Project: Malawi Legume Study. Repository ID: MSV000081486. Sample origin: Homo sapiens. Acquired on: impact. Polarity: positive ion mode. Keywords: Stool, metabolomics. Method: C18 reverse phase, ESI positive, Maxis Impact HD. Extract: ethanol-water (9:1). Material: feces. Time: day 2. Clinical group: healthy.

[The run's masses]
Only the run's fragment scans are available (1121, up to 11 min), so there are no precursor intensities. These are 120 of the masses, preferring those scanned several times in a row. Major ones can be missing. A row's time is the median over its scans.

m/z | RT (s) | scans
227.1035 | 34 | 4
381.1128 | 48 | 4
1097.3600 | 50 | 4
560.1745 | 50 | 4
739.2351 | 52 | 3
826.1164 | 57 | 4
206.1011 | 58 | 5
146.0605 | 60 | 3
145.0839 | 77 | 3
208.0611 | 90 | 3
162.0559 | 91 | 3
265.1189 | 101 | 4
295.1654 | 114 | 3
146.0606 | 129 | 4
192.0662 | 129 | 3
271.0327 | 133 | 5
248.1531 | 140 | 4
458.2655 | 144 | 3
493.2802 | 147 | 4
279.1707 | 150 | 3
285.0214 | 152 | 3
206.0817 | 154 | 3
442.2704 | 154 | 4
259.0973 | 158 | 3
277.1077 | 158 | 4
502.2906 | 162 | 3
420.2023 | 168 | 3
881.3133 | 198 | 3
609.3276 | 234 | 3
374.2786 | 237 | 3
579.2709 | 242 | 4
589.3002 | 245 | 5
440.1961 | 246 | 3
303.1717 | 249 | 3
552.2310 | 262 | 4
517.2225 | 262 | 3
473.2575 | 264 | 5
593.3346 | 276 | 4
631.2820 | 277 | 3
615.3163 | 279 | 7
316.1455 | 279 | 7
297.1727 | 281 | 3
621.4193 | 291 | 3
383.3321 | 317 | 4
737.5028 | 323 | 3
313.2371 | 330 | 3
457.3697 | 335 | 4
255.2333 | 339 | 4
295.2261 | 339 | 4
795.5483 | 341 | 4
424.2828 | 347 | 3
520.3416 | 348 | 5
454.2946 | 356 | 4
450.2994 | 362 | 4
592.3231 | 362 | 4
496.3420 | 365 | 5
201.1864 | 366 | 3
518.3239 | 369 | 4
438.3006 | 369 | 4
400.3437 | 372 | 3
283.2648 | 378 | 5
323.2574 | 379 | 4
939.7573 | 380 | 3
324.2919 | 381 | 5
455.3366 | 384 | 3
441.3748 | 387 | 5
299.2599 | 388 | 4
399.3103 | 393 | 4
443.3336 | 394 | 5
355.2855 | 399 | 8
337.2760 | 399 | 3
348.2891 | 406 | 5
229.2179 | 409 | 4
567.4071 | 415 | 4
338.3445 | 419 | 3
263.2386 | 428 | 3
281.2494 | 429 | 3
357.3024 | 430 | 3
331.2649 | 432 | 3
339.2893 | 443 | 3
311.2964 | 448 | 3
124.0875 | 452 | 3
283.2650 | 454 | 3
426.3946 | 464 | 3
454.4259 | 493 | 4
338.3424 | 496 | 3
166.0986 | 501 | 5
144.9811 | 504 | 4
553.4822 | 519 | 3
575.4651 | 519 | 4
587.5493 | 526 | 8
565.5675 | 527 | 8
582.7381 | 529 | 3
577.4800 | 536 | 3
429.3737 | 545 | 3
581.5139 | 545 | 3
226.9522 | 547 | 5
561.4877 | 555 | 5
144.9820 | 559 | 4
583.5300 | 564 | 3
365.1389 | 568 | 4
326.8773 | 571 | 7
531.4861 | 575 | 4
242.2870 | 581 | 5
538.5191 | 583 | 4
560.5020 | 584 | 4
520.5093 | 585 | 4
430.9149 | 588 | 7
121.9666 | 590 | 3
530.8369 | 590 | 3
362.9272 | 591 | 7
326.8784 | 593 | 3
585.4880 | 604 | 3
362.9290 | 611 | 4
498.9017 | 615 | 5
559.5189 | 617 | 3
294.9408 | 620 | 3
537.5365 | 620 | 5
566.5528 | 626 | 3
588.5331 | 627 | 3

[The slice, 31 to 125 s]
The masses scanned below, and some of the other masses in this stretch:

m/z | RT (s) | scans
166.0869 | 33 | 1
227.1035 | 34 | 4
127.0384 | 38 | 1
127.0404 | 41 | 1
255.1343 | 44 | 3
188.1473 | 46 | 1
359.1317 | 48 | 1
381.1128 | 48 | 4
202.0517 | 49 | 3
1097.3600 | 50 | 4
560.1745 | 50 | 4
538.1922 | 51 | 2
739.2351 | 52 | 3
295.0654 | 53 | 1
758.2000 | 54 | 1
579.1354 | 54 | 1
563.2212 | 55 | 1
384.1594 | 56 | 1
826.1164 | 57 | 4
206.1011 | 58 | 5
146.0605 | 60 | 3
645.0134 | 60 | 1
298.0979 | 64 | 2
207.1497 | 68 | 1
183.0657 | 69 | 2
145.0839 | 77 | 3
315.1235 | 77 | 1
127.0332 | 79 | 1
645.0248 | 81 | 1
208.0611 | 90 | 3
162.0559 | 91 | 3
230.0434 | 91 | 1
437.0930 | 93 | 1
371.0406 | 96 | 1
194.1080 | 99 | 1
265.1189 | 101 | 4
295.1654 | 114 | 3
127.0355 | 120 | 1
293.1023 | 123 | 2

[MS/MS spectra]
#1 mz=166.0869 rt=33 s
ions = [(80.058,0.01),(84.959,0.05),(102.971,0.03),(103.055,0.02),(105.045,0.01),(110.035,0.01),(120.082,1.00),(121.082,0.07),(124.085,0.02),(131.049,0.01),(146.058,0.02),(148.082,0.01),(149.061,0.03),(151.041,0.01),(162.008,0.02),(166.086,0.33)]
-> [M+H]+ of C9H11NO2, probably Phenylalanine, NC(Cc1ccccc1)C(=O)O. Class: Carboxylic acids and derivatives. A better scan would help confirm this.
Assigned peaks:
- 166.086 = C9H12NO2+ precursor
- 120.082 = C8H10N+ phenylalanine immonium
Candidates for C9H11NO2 [M+H]+, with the chance of each:
- Phenylalanine, NC(Cc1ccccc1)C(=O)O, p=0.87
- not listed, p=0.13

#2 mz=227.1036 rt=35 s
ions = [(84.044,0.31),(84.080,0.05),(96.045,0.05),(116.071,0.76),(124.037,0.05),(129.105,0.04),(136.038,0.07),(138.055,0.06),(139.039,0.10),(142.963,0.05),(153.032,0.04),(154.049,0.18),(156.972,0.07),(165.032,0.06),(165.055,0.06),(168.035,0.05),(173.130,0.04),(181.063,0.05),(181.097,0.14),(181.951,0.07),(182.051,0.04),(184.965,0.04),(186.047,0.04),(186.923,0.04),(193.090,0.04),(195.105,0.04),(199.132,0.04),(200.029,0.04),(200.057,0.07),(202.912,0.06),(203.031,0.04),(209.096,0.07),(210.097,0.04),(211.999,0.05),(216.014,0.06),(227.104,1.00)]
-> Ion C10H15N2O4+, likely [M+H]+ of C10H14N2O4; structure open. Class: Carboxylic acids and derivatives.
Assigned peaks:
- 227.104 = C10H15N2O4+ precursor
- 181.097 = C9H13N2O2+ (loss of CH2O2)
- 181.063 = C8H9N2O3+ (loss of C2H6O)
- 165.055 = C9H9O3+ (loss of CH6N2O)
- 165.032 = C7H5N2O3+
- 153.032 = C6H5N2O3+ (loss of C4H10O)
- 139.039 = C7H7O3+ (loss of C3H8N2O)
- 138.055 = C7H8NO2+ (loss of C3H7NO2)
- 116.071 = C5H10NO2+ (loss of C5H5NO2)
- 96.045 = C5H6NO+ (loss of C5H9NO3)
- 84.080 = C5H10N+ (loss of C5H5NO4)
- 84.044 = C4H6NO+ (loss of C6H9NO3)

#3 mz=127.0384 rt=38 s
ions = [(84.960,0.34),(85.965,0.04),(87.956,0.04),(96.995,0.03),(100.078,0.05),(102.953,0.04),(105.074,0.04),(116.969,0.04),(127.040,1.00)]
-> Ion formula probably C6H7O3+. A better scan would help confirm this.

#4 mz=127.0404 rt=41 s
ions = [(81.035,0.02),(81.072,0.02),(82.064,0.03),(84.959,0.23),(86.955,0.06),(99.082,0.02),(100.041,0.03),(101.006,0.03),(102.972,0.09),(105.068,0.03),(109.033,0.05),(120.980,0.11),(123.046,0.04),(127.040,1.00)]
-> Ion formula probably C6H7O3+. A better scan would help confirm this.

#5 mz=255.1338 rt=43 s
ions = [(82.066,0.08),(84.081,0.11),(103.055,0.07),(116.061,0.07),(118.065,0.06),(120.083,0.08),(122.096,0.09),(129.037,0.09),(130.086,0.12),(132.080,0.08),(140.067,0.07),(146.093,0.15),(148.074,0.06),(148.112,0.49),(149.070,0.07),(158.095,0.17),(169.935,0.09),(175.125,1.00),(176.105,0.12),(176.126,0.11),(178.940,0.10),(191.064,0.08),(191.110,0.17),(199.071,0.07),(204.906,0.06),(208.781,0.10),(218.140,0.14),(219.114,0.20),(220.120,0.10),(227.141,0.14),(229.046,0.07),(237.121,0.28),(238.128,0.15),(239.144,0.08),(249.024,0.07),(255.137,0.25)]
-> Tentatively pyrraline, NC(CCCCn1c(C=O)ccc1CO)C(=O)O (C12H18N2O4, [M+H]+). Class: Carboxylic acids and derivatives.
Assigned peaks:
- 255.137 = C12H19N2O4+ precursor
- 227.141 = C11H19N2O3+ (loss of CO)
- 219.114 = C12H15N2O2+ (loss of 2 H2O)
- 199.071 = C8H11N2O4+ (loss of C4H8)
- 175.125 = C11H15N2+ (loss of CH4O4)
- 149.070 = C8H9N2O+ (loss of C4H10O3)
- 148.112 = C10H14N+ (loss of C2H5NO4)
- 132.080 = C9H10N+ (loss of C3H9NO4)
- 130.086 = C6H12NO2+ (loss of C6H7NO2)
- 122.096 = C8H12N+ (loss of C4H7NO4)
- 120.083 = C8H10N+ (loss of C4H9NO4)
- 118.065 = C8H8N+ (loss of C4H11NO4)
- 103.055 = C8H7+ (loss of C4H12N2O4)
- 84.081 = C5H10N+ (loss of C7H9NO4)
- 82.066 = C5H8N+ (loss of C7H11NO4)
Candidates for C12H18N2O4 [M+H]+, with the chance of each:
- pyrraline, NC(CCCCn1c(C=O)ccc1CO)C(=O)O, p=0.62
- not listed, p=0.38

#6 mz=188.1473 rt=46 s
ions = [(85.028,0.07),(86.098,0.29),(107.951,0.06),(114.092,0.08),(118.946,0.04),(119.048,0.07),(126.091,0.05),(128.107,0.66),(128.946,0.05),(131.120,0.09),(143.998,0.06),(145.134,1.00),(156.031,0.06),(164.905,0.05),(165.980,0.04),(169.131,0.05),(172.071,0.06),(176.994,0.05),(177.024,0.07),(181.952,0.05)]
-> Low-mass fragments fit 86.098 C5H12N+. Commonly read as 86.098 (leucine or isoleucine immonium), though other structures fit.

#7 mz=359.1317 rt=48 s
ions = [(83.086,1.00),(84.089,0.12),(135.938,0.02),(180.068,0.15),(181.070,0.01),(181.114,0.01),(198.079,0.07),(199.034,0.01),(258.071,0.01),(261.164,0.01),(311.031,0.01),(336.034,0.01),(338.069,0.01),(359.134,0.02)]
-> Ion formula probably C12H27N2O6S2+. Another ion of the same compound would help confirm this.
Assigned peaks:
- 359.134 = C12H27N2O6S2+ precursor
- 198.079 = C6H16NO4S+ (loss of C6H11NO2S)
- 180.068 = C9H10NO3+
- 83.086 = C6H11+

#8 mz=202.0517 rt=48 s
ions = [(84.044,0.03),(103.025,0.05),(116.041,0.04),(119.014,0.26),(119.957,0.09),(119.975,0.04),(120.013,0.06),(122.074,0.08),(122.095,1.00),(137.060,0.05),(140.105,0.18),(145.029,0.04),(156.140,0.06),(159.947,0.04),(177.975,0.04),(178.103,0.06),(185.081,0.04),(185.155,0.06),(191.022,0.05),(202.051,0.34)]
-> [M+Na]+ of C6H13NO3S, probably Cyclamate, O=S(=O)(O)NC1CCCCC1. Class: Organic sulfuric acids and derivatives. A better scan would help confirm this.
Assigned peaks:
- 202.051 = C6H13NNaO3S+ precursor
- 145.029 = C4H10NaO2S+ (loss of C2H3NO)
- 122.095 = C6H13NNa+ (loss of SO3)
- 120.013 = C3H6NO2S+ (loss of C3H7NaO)
Candidates for C6H13NO3S [M+Na]+, with the chance of each:
- Cyclamate, O=S(=O)(O)NC1CCCCC1, p=0.86
- not listed, p=0.14

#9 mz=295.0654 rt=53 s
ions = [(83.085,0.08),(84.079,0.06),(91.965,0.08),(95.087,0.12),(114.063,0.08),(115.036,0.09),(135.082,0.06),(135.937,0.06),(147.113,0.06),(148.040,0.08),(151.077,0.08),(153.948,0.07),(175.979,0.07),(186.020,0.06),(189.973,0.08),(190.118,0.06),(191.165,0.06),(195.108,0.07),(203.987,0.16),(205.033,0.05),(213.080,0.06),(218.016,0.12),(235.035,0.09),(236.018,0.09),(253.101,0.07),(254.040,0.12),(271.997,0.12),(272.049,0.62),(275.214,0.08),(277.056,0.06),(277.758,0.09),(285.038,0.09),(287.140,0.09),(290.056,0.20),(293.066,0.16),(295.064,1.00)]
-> Low-mass fragments fit 95.087 C7H11+, 83.085 C6H11+.

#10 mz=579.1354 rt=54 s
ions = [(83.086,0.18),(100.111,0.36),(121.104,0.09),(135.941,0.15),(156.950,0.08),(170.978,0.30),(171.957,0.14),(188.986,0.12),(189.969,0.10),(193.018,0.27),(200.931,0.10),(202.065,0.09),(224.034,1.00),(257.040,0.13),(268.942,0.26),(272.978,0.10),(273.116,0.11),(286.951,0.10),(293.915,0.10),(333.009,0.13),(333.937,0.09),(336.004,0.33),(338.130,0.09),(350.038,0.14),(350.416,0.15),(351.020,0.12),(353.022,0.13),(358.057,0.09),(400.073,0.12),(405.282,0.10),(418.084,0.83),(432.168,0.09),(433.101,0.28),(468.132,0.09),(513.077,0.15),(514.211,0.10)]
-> Low-mass fragments fit 100.111 C6H14N+, 83.086 C6H11+.

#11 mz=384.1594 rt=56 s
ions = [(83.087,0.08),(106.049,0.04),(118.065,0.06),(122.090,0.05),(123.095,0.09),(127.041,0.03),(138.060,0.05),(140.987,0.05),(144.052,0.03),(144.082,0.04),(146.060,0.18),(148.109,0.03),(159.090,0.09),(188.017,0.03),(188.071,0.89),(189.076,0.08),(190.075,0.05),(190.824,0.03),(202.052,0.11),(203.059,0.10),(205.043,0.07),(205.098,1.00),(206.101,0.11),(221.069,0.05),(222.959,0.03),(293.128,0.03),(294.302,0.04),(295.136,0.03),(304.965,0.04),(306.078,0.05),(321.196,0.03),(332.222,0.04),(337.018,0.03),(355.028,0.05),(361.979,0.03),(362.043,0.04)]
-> Ion formula probably C20H22N3O5+. A better scan would help confirm this.
Assigned peaks:
- 306.078 = C18H12NO4+
- 205.098 = C11H13N2O2+ (loss of C9H9NO3)
- 202.052 = C11H8NO3+ (loss of C9H14N2O2)
- 188.071 = C11H10NO2+ (loss of C9H12N2O3)
- 146.060 = C9H8NO+
- 144.082 = C10H10N+
- 118.065 = C8H8N+
- 83.087 = C6H11+

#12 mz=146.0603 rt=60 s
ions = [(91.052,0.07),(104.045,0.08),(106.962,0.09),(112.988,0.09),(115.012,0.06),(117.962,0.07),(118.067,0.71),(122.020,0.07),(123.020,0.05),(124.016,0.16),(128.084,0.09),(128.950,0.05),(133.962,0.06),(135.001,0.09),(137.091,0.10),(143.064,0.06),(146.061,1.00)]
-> The ion is C9H8NO+.

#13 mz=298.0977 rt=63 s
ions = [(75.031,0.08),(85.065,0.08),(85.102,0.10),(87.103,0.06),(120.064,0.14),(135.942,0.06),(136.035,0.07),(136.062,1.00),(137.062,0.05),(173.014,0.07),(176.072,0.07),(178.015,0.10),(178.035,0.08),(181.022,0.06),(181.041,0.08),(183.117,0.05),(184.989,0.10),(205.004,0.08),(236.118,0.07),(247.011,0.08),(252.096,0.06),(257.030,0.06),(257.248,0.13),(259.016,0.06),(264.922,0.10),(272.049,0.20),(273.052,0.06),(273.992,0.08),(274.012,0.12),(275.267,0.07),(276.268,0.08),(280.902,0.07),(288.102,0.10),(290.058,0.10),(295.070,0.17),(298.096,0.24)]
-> Ion C11H16N5O3S+, likely [M+H]+ of C11H15N5O3S; structure open. A better scan would help confirm this.
Assigned peaks:
- 298.096 = C11H16N5O3S+ precursor
- 178.035 = C9H8NOS+ (loss of C2H8N4O2)
- 173.014 = C4H5N4O2S+ (loss of C7H11NO)
- 136.062 = C5H6N5+ (loss of C6H10O3S)
- 85.102 = C6H13+
- 85.065 = C5H9O+
Candidates for C11H15N5O3S [M+H]+, with the chance of each:
- 5'-methylthioadenosine, CSCC1OC(n2cnc3c(N)ncnc32)C(O)C1O, p=0.25
- CSC1C(O)C(CO)OC1n1cnc2c(N)ncnc21, p=0.10
- not listed, p=0.65

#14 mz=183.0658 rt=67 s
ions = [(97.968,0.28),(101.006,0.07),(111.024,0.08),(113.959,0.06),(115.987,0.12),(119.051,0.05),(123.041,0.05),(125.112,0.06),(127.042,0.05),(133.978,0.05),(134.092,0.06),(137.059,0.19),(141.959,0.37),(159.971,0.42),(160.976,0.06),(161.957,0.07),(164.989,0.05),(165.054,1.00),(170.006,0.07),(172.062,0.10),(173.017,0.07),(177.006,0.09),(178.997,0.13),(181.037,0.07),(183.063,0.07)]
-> The ion is C9H11O4+. A better scan would help confirm this. Some main peaks are unassigned, so the spectrum may be mixed.

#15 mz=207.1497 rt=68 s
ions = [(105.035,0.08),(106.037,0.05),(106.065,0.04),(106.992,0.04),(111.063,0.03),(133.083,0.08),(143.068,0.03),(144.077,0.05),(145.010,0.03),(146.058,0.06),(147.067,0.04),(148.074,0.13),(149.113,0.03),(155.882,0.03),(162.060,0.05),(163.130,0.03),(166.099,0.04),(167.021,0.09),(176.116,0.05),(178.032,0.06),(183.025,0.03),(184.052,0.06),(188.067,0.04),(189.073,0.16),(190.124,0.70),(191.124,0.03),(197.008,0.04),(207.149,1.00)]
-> Ion C12H19N2O+, likely [M+H]+ of C12H18N2O; structure open.
Assigned peaks:
- 207.149 = C12H19N2O+ precursor
- 190.124 = C12H16NO+ (loss of NH3)
- 106.065 = C7H8N+ (loss of C5H11NO)
- 105.035 = C7H5O+ (loss of C5H14N2)
Candidates for C12H18N2O [M+H]+, with the chance of each:
- N-(5-aminopentyl)benzamide, NCCCCCNC(=O)c1ccccc1, p=0.42
- not listed, p=0.58

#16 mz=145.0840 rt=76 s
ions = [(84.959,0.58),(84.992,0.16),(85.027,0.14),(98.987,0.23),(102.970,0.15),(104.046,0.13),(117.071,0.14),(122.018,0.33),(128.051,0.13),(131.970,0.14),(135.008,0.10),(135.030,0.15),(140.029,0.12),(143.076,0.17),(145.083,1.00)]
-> No annotation.

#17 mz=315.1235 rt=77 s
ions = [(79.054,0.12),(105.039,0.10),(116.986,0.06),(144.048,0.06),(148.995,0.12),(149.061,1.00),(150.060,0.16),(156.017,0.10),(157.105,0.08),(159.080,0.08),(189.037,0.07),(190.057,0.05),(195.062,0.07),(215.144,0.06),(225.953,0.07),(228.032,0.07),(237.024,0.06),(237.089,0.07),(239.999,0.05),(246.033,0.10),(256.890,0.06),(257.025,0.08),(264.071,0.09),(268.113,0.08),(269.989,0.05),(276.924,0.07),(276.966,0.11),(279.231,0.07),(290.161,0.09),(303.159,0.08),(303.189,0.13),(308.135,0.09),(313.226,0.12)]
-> Ion formula probably C18H19O5+.
Assigned peaks:
- 215.144 = C15H19O+ (loss of C3O4)
- 149.061 = C9H9O2+ (loss of C9H10O3)
- 79.054 = C6H7+
Candidates for C18H18O5 [M+H]+, with the chance of each:
- Diethylene glycol dibenzoate, O=C(OCCOCCOC(=O)c1ccccc1)c1ccccc1, p=0.45
- not listed, p=0.55

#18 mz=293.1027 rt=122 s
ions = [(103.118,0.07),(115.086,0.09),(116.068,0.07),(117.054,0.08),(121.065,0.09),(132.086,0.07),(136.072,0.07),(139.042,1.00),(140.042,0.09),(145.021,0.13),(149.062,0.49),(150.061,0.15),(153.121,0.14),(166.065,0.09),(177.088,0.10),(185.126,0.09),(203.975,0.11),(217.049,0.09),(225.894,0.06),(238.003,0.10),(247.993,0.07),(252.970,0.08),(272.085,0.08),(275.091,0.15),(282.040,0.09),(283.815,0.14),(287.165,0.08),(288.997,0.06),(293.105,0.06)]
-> The ion is C15H17O6+. A better scan would help confirm this. Some main peaks are unassigned, so the spectrum may be mixed.

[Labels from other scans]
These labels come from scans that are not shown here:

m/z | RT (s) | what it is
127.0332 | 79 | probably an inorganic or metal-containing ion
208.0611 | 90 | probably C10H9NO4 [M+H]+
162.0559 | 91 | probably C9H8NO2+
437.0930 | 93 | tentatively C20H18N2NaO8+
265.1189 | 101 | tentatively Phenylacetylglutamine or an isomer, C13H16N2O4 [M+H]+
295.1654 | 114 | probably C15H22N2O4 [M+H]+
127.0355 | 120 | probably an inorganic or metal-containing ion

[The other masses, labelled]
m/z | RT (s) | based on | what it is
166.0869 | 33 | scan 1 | likely Phenylalanine, C9H11NO2 [M+H]+
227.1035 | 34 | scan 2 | probably C10H14N2O4 [M+H]+
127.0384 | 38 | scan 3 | tentatively C6H7O3+
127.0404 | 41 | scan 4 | tentatively C6H7O3+
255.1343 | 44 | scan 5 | tentatively pyrraline, C12H18N2O4 [M+H]+
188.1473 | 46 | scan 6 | unknown
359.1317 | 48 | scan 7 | tentatively C12H27N2O6S2+
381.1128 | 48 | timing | probably [2M+Na]+ of the molecule that gives 202.0517 (likely Cyclamate)
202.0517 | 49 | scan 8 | likely Cyclamate, C6H13NO3S [M+Na]+
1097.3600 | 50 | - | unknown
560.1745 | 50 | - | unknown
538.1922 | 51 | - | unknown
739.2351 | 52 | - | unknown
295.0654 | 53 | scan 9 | unknown
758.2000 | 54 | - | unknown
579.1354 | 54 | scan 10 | unknown
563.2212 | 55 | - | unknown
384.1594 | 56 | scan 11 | tentatively C20H22N3O5+
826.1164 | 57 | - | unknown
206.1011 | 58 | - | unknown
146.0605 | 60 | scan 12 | probably C9H8NO+
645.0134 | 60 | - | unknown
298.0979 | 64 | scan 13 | probably C11H15N5O3S [M+H]+
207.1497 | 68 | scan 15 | probably C12H18N2O [M+H]+
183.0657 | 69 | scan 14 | probably C9H11O4+ (the spectrum may be mixed)
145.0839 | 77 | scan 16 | unknown
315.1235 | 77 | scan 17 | tentatively C18H19O5+
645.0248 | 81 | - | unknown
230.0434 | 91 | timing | probably [M+Na]+ of the molecule that gives 208.0611 (C10H9NO4)
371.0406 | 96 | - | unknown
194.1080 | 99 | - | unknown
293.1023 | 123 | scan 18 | probably C15H17O6+ (the spectrum may be mixed)

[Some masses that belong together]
- At 49 s, 2 masses probably come from one molecule, likely Cyclamate (C6H13NO3S): 202.0517 [M+Na]+ and 381.1128 [2M+Na]+.
- At 90 s, 2 masses probably come from one molecule, C10H9NO4: 208.0611 [M+H]+ and 230.0434 [M+Na]+.